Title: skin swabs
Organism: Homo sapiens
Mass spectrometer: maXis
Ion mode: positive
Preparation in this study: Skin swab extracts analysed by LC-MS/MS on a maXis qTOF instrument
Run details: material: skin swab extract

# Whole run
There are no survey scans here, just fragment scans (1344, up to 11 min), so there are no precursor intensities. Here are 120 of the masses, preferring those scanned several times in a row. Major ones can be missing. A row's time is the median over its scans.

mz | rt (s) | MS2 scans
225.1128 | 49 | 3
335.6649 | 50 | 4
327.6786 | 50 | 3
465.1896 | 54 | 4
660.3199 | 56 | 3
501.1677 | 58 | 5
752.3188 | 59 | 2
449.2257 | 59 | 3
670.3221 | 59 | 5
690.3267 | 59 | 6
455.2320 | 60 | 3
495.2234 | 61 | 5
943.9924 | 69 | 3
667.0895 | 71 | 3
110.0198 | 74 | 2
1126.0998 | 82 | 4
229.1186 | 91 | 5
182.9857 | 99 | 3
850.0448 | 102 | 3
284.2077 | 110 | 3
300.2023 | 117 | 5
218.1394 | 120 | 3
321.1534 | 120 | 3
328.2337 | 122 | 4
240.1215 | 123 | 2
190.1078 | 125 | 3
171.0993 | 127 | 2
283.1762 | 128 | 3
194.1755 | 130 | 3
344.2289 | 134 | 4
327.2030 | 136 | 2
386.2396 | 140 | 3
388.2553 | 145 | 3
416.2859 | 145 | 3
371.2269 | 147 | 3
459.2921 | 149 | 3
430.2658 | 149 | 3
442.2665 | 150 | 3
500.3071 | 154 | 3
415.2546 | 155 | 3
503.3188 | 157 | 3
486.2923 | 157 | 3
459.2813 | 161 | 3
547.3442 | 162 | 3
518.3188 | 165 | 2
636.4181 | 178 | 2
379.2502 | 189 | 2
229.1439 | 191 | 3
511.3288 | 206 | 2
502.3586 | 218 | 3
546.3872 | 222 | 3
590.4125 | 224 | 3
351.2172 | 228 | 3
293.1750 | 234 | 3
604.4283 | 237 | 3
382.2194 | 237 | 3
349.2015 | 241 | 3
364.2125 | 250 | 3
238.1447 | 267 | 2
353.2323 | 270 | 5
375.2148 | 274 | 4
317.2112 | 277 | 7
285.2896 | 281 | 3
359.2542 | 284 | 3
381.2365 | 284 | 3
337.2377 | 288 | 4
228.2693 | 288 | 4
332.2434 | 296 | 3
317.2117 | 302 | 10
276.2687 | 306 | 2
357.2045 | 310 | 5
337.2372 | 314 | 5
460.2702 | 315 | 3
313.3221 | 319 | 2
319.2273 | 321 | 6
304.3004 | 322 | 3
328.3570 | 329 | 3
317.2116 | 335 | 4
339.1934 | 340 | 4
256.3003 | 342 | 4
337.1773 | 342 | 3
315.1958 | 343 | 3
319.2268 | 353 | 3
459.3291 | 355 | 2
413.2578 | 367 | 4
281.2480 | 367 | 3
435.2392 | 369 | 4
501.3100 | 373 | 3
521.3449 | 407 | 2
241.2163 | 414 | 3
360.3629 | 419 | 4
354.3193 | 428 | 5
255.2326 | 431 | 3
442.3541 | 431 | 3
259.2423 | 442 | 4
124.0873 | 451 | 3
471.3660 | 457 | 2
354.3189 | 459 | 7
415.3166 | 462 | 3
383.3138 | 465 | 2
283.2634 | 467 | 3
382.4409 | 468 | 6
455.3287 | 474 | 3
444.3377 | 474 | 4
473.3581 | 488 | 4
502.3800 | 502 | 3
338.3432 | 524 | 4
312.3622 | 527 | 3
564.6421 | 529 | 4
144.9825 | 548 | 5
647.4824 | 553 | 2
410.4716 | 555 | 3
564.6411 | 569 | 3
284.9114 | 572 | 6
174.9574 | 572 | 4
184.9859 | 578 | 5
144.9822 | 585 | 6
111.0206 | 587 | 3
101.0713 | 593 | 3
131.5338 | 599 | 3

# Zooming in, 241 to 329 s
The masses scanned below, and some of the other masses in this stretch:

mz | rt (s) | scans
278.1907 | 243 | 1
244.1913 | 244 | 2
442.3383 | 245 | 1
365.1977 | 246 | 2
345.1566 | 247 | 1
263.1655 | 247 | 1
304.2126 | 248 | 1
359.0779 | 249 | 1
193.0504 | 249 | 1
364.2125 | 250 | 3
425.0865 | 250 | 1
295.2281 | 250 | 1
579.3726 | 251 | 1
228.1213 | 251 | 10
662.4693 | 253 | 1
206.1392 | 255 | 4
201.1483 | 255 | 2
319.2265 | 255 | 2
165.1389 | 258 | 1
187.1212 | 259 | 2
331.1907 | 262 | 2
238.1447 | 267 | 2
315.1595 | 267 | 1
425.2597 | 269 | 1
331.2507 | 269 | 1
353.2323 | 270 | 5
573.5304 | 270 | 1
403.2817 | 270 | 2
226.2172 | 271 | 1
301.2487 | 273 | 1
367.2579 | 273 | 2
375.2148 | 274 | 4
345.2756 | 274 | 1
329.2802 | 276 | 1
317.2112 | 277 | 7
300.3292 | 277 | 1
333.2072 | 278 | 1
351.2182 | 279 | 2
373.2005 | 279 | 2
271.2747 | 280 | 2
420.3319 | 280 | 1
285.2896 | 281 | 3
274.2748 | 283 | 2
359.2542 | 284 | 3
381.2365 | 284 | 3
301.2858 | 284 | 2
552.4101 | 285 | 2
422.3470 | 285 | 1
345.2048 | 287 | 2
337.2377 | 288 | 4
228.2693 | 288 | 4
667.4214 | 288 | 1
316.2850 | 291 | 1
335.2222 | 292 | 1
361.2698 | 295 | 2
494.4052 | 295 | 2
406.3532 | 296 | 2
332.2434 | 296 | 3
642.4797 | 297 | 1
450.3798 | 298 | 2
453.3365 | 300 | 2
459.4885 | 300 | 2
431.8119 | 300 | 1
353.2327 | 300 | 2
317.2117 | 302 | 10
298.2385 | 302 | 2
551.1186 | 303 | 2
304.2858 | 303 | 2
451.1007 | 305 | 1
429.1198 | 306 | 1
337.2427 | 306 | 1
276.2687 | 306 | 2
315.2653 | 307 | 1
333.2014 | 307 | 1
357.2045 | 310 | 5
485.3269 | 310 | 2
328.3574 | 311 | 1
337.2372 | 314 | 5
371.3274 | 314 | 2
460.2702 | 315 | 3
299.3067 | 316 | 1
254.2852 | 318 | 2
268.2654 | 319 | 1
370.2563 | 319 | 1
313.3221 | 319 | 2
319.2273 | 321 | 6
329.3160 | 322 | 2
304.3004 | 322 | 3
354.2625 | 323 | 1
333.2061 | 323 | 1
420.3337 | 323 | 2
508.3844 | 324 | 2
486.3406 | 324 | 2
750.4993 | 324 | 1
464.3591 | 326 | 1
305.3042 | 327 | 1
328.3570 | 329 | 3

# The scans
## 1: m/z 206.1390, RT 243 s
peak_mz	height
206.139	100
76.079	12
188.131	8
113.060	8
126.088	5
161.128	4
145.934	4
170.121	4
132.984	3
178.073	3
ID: Composition C9H20NO4+; not identified further.

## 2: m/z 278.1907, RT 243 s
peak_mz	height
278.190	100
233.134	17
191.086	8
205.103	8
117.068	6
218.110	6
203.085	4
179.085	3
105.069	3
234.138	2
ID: Amitriptyline, C20H23N, [M+H]+, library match (level 2). SMILES CN(C)CCC=C1c2ccccc2CCc2ccccc21.
Assigned peaks:
- 105.069 C8H9+
- 117.068 C9H9+
- 179.085 C14H11+ loss of C6H13N
- 191.086 C15H11+ loss of C5H13N
- 205.103 C16H13+ from *C=C1c2ccccc2CCc2ccccc21
- 233.134 C18H17+ loss of C2H7N
- 278.190 C20H24N+ (precursor)

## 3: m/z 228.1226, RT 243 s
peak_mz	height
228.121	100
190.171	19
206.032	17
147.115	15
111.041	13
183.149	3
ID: Composition C9H19NNaO4+; not identified further. This ion alone may not settle the call.

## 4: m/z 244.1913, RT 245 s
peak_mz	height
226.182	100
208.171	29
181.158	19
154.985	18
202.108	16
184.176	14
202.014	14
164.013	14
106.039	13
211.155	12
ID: Composition C13H26NO3+; not identified further. Estimated probability 0.93.
Assigned peaks:
- 181.158 C12H21O+ loss of CH5NO2
- 208.171 C13H22NO+ loss of 2 H2O
- 226.182 C13H24NO2+ loss of H2O

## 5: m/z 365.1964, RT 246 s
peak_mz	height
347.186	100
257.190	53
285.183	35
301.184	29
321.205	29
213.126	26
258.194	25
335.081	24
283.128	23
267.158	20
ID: Ion formula probably C20H29O6+. Estimated probability 0.81.
Assigned peaks:
- 213.126 C15H17O+
- 257.190 C18H25O+
- 267.158 C15H23O4+ loss of C5H6O2
- 285.183 C19H25O2+ loss of CH4O4
- 321.205 C19H29O4+ loss of CO2
- 347.186 C20H27O5+ loss of H2O

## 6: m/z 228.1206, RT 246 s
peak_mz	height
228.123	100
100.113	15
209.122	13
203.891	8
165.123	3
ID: Composition C9H19NNaO4+; not identified further. This ion alone may not settle the call.

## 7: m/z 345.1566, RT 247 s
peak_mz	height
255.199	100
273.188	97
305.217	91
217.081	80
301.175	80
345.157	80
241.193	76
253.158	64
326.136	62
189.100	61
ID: Ion formula probably C16H25O8+. A better scan would help confirm this. Some main peaks are unassigned, so the spectrum may be mixed.

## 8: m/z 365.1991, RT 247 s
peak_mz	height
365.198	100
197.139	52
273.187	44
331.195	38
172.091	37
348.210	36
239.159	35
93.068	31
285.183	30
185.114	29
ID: Ion formula probably C20H29O6+. A better scan would help confirm this. Some main peaks are unassigned, so the spectrum may be mixed.

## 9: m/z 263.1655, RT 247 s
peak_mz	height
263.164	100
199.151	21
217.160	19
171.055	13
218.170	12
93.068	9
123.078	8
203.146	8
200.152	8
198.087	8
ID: Ion formula probably C16H23O3+. A better scan would help confirm this.

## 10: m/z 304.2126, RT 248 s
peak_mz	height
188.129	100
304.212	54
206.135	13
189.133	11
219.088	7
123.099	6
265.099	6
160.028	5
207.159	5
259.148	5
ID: Tentative formulas, best first: C15H30NO5+ 0.09. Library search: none.

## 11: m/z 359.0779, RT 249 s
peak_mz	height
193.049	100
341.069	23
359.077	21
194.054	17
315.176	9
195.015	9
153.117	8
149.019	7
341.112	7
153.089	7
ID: Ion formula probably C18H15O8+. A better scan would help confirm this. Estimated probability 0.71.
Assigned peaks:
- 193.049 C10H9O4+
- 195.015 C5H7O8+
- 341.069 C18H13O7+ loss of H2O
- 359.077 C18H15O8+ (precursor)

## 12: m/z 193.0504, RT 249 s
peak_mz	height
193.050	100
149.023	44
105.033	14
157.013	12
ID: Ion formula probably C10H9O4+. Estimated probability 0.51.
Assigned peaks:
- 105.033 C7H5O+ loss of C3H4O3
- 149.023 C8H5O3+ loss of C2H4O
- 193.050 C10H9O4+ (precursor)
Ranked candidates for C10H8O4 [M+H]+:
- 2,3-dimethoxybicyclo[4.2.0]octa-1(6),2,4-triene-7,8-dione, COc1ccc2c(=O)c(=O)c2c1OC: 18%
- 6-ethenoxy-3-hydroxy-3H-2-benzofuran-1-one, C=COc1ccc2c(c1)C(=O)OC2O: 7%
- 5-hydroxy-4-methoxy-1-benzofuran-2-carbaldehyde, COc1c(O)ccc2oc(C=O)cc12: 4%
- not listed: 71%

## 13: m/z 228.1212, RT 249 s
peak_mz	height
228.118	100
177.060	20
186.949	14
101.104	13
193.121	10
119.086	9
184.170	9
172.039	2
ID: Ion formula probably C9H19NNaO4+. This ion alone may not settle the call.

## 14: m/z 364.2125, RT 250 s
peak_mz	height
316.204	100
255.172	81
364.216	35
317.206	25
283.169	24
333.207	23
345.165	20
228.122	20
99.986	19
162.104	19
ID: Ion formula probably C20H30NO5+.

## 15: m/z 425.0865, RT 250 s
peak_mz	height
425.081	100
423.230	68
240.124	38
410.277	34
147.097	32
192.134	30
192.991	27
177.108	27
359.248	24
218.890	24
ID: Composition C20H18NaO9+; not identified further. This ion alone may not settle the call. Some main peaks are unassigned, so the spectrum may be mixed.

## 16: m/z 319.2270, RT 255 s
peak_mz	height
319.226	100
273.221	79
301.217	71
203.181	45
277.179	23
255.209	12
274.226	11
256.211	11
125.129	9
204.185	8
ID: Composition C20H31O3+; not identified further. Estimated probability 1.00.
Assigned peaks:
- 203.181 C15H23+
- 255.209 C19H27+ loss of CH2O2 + H2O
- 273.221 C19H29O+ loss of CH2O2
- 277.179 C17H25O3+ loss of C3H6
- 301.217 C20H29O2+ loss of H2O
- 319.226 C20H31O3+ (precursor)

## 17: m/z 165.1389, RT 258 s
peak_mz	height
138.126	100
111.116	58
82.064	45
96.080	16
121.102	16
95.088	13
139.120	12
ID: Composition C10H17N2+; not identified further. Estimated probability 1.00.
Assigned peaks:
- 82.064 C5H8N+ loss of C5H9N
- 96.080 C6H10N+ loss of C4H7N
- 111.116 C8H15+ loss of C2H2N2
- 121.102 C9H13+ loss of CH4N2
- 138.126 C9H16N+ loss of HCN

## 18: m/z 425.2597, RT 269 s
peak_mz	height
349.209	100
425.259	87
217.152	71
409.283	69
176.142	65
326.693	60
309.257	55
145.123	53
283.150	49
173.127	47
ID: Likely formula C20H38N2O6 ([M+Na]+, ion C20H38N2NaO6+). A better scan would help confirm this. Estimated probability 0.72.
Assigned peaks:
- 145.123 C8H17O2+
- 173.127 C8H17N2O2+
- 217.152 C10H21N2O3+
- 283.150 C13H24NaO5+
- 309.257 C18H33N2O2+
- 425.259 C20H38N2NaO6+ (precursor)
Ranked candidates for C20H38N2O6 [M+Na]+:
- CCCCCCCCCCCC(=O)N(CCO)CCN(CC(=O)O)CC(=O)O: 33%
- CCCCCCCCCCCCN(CCN(CC(=O)O)CC(=O)O)CC(=O)O: 5%
- not listed: 62%

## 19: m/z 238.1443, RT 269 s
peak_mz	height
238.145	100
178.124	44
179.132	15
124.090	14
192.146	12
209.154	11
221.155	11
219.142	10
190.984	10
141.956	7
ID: Ion formula probably C13H20NO3+. A better scan would help confirm this. Estimated probability 0.72.
Assigned peaks:
- 178.124 C11H16NO+ loss of C2H4O2
- 238.145 C13H20NO3+ (precursor)

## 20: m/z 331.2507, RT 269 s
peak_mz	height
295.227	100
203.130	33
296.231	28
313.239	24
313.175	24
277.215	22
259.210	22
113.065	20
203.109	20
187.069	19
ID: Precursor loses H2O to 313.239. Tentative formulas, best first: C18H35O5+ 0.37. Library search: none.

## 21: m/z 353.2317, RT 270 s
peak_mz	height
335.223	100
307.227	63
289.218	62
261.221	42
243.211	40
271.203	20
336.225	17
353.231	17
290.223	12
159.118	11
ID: Composition C20H33O5+; not identified further. Estimated probability 1.00.
Assigned peaks:
- 159.118 C12H15+
- 243.211 C18H27+
- 261.221 C18H29O+ loss of C2H4O4
- 271.203 C19H27O+
- 289.218 C19H29O2+ loss of CH2O2 + H2O
- 307.227 C19H31O3+ loss of CH2O2
- 335.223 C20H31O4+ loss of H2O
- 353.231 C20H33O5+ (precursor)

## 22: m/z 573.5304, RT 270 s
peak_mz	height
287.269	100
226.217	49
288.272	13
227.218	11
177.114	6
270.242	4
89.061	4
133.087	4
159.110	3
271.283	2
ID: Ion formula probably C32H69N4O4+. This ion alone may not settle the call. Estimated probability 0.58.
Assigned peaks:
- 226.217 C14H28NO+
- 270.242 C16H32NO2+
- 287.269 C16H35N2O2+

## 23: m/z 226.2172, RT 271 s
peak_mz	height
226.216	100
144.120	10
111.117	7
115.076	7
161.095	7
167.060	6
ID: Ion formula probably C14H28NO+. This ion alone may not settle the call.

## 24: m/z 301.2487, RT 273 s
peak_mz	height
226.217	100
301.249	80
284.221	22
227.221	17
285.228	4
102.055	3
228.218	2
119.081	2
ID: Likely formula C16H32N2O3 ([M+H]+, ion C16H33N2O3+). Estimated probability 1.00.
Assigned peaks:
- 226.217 C14H28NO+ loss of C2H5NO2
- 284.221 C16H30NO3+ loss of NH3
- 301.249 C16H33N2O3+ (precursor)
Ranked candidates for C16H32N2O3 [M+H]+:
- 2-[2-(dodecanoylamino)ethylamino]acetic acid, CCCCCCCCCCCC(=O)NCCNCC(=O)O: 15%
- not listed: 85%

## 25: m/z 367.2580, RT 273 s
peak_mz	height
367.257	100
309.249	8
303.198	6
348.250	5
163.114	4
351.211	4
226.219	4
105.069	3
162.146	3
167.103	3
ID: Composition C18H36N2NaO4+; not identified further. This ion alone may not settle the call.

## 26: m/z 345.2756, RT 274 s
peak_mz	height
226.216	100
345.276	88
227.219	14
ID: Likely formula C18H36N2O4 ([M+H]+, ion C18H37N2O4+). A better scan would help confirm this. Estimated probability 0.92.
Assigned peaks:
- 226.216 C14H28NO+
- 345.276 C18H37N2O4+ (precursor)
Ranked candidates for C18H36N2O4 [M+H]+:
- CCCCCCCCCCCC(=O)NCCN(CCO)CC(=O)O: 46%
- not listed: 54%

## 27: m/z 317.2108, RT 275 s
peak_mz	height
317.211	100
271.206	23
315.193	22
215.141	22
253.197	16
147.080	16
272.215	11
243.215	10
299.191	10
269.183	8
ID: Composition C20H29O3+; not identified further.

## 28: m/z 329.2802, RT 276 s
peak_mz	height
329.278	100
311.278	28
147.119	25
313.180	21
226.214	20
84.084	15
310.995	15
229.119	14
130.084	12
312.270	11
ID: Ion formula probably C18H37N2O3+. This ion alone may not settle the call.

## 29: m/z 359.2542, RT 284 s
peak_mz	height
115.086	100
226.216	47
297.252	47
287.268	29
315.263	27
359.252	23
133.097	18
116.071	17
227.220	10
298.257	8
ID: Likely formula C18H34N2O5 ([M+H]+, ion C18H35N2O5+). Estimated probability 0.90.
Assigned peaks:
- 115.086 C5H11N2O+
- 116.071 C5H10NO2+
- 133.097 C5H13N2O2+
- 226.216 C14H28NO+
- 287.268 C16H35N2O2+ loss of C2O3
- 297.252 C17H33N2O2+ loss of CH2O3
- 315.263 C17H35N2O3+ loss of CO2
- 359.252 C18H35N2O5+ (precursor)

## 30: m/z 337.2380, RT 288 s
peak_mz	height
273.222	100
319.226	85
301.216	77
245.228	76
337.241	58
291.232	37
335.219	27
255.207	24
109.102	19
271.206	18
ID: Level 3: related to the [M+H]+ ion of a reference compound, C=CC1(C)CC(O)C2(CCC3C(C)(C(=O)O)CCCC3(C)C2=O)C1, with +H2 (+2.0157 Da). That gives C20H32O4 ([M+H]+). Treat the relationship as a lead only.
Assigned peaks:
- 109.102 C8H13+
- 245.228 C18H29+ loss of C2H4O4
- 271.206 C19H27O+
- 273.222 C19H29O+ loss of CH2O2 + H2O
- 291.232 C19H31O2+ loss of CH2O2
- 301.216 C20H29O2+ loss of 2 H2O
- 319.226 C20H31O3+ loss of H2O
- 337.241 C20H33O4+ (precursor)

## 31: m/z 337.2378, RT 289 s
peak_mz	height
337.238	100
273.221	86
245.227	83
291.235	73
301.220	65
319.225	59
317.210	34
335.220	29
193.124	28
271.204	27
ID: Composition C20H33O4+; not identified further. Estimated probability 1.00.
Assigned peaks:
- 193.124 C12H17O2+
- 245.227 C18H29+ loss of C2H4O4
- 271.204 C19H27O+
- 273.221 C19H29O+ loss of CH2O2 + H2O
- 291.235 C19H31O2+ loss of CH2O2
- 319.225 C20H31O3+ loss of H2O
- 337.238 C20H33O4+ (precursor)

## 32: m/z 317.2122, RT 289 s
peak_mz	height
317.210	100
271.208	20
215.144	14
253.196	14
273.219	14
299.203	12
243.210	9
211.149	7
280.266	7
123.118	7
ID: Composition C20H29O3+; not identified further. Estimated probability 0.96.
Assigned peaks:
- 123.118 C9H15+
- 211.149 C16H19+
- 215.144 C15H19O+
- 243.210 C18H27+ loss of C2H2O3
- 253.196 C19H25+ loss of CH2O2 + H2O
- 271.208 C19H27O+ loss of CH2O2
- 273.219 C19H29O+ loss of CO2
- 299.203 C20H27O2+ loss of H2O
- 317.210 C20H29O3+ (precursor)

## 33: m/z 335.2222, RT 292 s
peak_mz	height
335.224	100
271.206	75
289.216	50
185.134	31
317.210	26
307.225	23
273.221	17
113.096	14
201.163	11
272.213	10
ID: Likely formula C20H30O4 ([M+H]+, ion C20H31O4+). Estimated probability 0.74.
Assigned peaks:
- 113.096 C7H13O+
- 185.134 C14H17+
- 201.163 C15H21+
- 271.206 C19H27O+ loss of CH2O2 + H2O
- 273.221 C19H29O+ loss of CH2O3
- 289.216 C19H29O2+ loss of CH2O2
- 307.225 C19H31O3+ loss of CO
- 317.210 C20H29O3+ loss of H2O
- 335.224 C20H31O4+ (precursor)
Ranked candidates for C20H30O4 [M+H]+:
- CC(C)C12CCC3(CCC4C(C)(C(=O)O)CCCC4(C)C3=O)C1O2: 6%
- CC(C)C(=O)CCC1C(C=O)=CCC2C(C)(C(=O)O)CCCC12C: 4%
- not listed: 90%

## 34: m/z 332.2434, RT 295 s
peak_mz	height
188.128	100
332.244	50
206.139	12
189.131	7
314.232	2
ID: Likely formula C17H33NO5 ([M+H]+, ion C17H34NO5+). Estimated probability 0.96.
Assigned peaks:
- 188.128 C9H18NO3+
- 206.139 C9H20NO4+
- 332.244 C17H34NO5+ (precursor)
Ranked candidates for C17H33NO5 [M+H]+:
- CCCCCCCC(=O)OCCCNC(=O)C(O)C(C)(C)CO (in silico): 18%
- not listed: 82%

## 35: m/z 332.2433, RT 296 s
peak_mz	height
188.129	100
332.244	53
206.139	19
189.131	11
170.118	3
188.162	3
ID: Likely formula C17H33NO5 ([M+H]+, ion C17H34NO5+). Estimated probability 0.96.
Assigned peaks:
- 188.129 C9H18NO3+
- 206.139 C9H20NO4+
- 332.244 C17H34NO5+ (precursor)
Ranked candidates for C17H33NO5 [M+H]+:
- CCCCCCCC(=O)OCCCNC(=O)C(O)C(C)(C)CO (in silico): 18%
- not listed: 82%

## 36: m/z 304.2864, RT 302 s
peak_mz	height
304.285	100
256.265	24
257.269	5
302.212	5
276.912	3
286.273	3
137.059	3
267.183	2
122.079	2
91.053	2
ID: Tentative formulas, best first: C17H38NO3+ 0.52. The first would be C17H37NO3 as [M+H]+. Assuming C17H38NO3+: assigned ions: 286.273 C17H36NO2+, 256.265 C16H34NO+, 91.053 C7H7+. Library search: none.

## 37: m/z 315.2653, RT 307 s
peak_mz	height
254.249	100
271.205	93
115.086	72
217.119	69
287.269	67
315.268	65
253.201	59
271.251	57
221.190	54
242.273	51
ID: Precursor loses CO to 287.269. Low-mass fragments fit 115.086 C5H11N2O+. No confident formula. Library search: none.

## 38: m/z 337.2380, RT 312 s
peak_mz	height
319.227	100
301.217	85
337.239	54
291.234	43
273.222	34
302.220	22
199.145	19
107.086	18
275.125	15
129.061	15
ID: Composition C20H33O4+; not identified further. Estimated probability 0.99.
Assigned peaks:
- 107.086 C8H11+
- 273.222 C19H29O+ loss of CH2O2 + H2O
- 291.234 C19H31O2+ loss of CH2O2
- 301.217 C20H29O2+ loss of 2 H2O
- 319.227 C20H31O3+ loss of H2O
- 337.239 C20H33O4+ (precursor)

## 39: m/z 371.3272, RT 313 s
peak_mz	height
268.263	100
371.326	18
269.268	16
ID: Composition C21H43N2O3+; not identified further. Estimated probability 0.99.
Assigned peaks:
- 268.263 C17H34NO+
- 371.326 C21H43N2O3+ (precursor)

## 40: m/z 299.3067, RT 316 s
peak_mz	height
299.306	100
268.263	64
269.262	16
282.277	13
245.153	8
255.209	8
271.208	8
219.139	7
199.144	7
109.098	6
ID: Likely formula C18H38N2O ([M+H]+, ion C18H39N2O+). Estimated probability 0.81.
Assigned peaks:
- 268.263 C17H34NO+ loss of CH5N
- 282.277 C18H36NO+ loss of NH3
- 299.306 C18H39N2O+ (precursor)

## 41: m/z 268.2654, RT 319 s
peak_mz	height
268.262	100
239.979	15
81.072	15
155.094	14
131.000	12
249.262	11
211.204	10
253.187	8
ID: Ion formula probably C17H34NO+. Possibly formed in the source.

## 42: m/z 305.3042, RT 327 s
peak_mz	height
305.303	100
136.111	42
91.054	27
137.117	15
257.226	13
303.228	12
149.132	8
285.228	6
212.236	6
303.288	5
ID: Ion formula probably C21H38N+. The selected precursor is its M+1 isotope peak. Estimated probability 0.79.

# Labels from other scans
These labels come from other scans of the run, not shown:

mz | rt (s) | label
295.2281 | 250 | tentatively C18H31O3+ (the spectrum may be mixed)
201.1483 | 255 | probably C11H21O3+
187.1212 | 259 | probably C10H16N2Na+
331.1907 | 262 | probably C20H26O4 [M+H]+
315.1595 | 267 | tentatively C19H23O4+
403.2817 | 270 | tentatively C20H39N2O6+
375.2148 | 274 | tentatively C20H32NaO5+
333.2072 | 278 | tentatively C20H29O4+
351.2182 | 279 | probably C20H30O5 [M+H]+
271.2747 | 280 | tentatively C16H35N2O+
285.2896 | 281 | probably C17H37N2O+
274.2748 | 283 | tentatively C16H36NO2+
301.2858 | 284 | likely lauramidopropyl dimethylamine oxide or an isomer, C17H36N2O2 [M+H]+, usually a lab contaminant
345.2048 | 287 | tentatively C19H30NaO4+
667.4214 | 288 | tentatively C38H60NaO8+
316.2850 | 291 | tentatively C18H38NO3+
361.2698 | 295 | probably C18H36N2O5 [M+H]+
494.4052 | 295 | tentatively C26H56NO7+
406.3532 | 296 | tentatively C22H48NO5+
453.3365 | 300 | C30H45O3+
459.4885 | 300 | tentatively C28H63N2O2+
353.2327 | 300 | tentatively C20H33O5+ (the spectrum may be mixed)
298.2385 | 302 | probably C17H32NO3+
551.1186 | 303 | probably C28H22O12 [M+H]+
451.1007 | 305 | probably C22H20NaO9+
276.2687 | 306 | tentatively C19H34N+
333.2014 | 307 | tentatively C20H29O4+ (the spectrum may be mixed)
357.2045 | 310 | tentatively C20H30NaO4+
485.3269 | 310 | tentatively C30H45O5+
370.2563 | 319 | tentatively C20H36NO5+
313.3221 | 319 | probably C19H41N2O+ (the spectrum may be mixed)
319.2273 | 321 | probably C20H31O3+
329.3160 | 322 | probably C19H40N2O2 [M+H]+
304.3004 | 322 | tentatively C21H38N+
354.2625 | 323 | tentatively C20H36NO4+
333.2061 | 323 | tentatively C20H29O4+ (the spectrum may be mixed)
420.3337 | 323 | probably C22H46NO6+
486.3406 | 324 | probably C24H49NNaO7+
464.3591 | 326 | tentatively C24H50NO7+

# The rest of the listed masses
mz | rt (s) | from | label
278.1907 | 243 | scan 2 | putatively Amitriptyline, C20H23N [M+H]+
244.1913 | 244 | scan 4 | C13H26NO3+
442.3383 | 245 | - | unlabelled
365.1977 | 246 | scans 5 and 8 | tentatively C20H29O6+
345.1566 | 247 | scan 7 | tentatively C16H25O8+ (the spectrum may be mixed)
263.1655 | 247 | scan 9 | tentatively C16H23O3+
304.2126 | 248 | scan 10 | unlabelled
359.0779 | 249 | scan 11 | tentatively C18H15O8+
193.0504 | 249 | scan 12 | tentatively C10H9O4+
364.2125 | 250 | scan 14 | tentatively C20H30NO5+
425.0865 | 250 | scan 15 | probably C20H18NaO9+ (the spectrum may be mixed)
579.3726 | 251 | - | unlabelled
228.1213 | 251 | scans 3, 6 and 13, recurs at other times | probably C9H19NNaO4+ (perhaps background, or a peak's tail)
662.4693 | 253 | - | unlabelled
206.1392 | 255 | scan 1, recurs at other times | probably C9H20NO4+ (perhaps background, or a peak's tail)
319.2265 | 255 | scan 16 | C20H31O3+
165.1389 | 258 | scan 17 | C10H17N2+
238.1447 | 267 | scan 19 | tentatively C13H20NO3+
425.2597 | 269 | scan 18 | probably C20H38N2O6 [M+Na]+
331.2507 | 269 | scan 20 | unlabelled
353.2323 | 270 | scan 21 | C20H33O5+
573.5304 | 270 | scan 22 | tentatively C32H69N4O4+
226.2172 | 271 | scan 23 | tentatively C14H28NO+
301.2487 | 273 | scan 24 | probably C16H32N2O3 [M+H]+
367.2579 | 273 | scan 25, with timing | probably [M+Na]+ of the molecule that gives 345.2756 (C18H36N2O4)
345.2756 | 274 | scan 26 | probably C18H36N2O4 [M+H]+
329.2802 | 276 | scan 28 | tentatively C18H37N2O3+
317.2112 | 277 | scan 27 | probably C20H29O3+
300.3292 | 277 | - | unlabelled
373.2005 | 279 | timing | probably [M+Na]+ of the molecule that gives 351.2182 (C20H30O5)
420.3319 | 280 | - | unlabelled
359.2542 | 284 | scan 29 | probably C18H34N2O5 [M+H]+
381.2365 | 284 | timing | probably [M+Na]+ of the molecule that gives 359.2542 (C18H34N2O5)
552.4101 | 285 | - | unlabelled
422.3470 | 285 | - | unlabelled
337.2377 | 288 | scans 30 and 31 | probably C20H32O4 [M+H]+
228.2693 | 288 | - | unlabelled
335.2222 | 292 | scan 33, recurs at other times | probably C20H30O4 [M+H]+ (perhaps background, or a peak's tail)
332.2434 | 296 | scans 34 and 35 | probably C17H33NO5 [M+H]+
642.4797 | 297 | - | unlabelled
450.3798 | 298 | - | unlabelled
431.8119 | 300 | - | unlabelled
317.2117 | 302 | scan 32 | C20H29O3+
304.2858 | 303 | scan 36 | unlabelled
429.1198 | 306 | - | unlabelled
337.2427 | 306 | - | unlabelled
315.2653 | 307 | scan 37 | unlabelled
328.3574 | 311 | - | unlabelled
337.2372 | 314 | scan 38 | C20H33O4+
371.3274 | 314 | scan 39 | C21H43N2O3+
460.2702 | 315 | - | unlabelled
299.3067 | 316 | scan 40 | probably C18H38N2O [M+H]+
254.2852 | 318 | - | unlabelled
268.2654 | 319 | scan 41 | tentatively C17H34NO+
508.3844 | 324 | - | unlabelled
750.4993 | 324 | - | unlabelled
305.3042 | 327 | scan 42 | perhaps an isotope peak of C21H38N+
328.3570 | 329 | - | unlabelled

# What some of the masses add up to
- At 274 s, 2 masses probably come from one molecule, C18H36N2O4: 345.2756 [M+H]+ and 367.2579 [M+Na]+.
- At 279 s, 2 masses probably come from one molecule, C20H30O5: 351.2182 [M+H]+ and 373.2005 [M+Na]+.
- At 284 s, 2 masses probably come from one molecule, C18H34N2O5: 359.2542 [M+H]+ and 381.2365 [M+Na]+.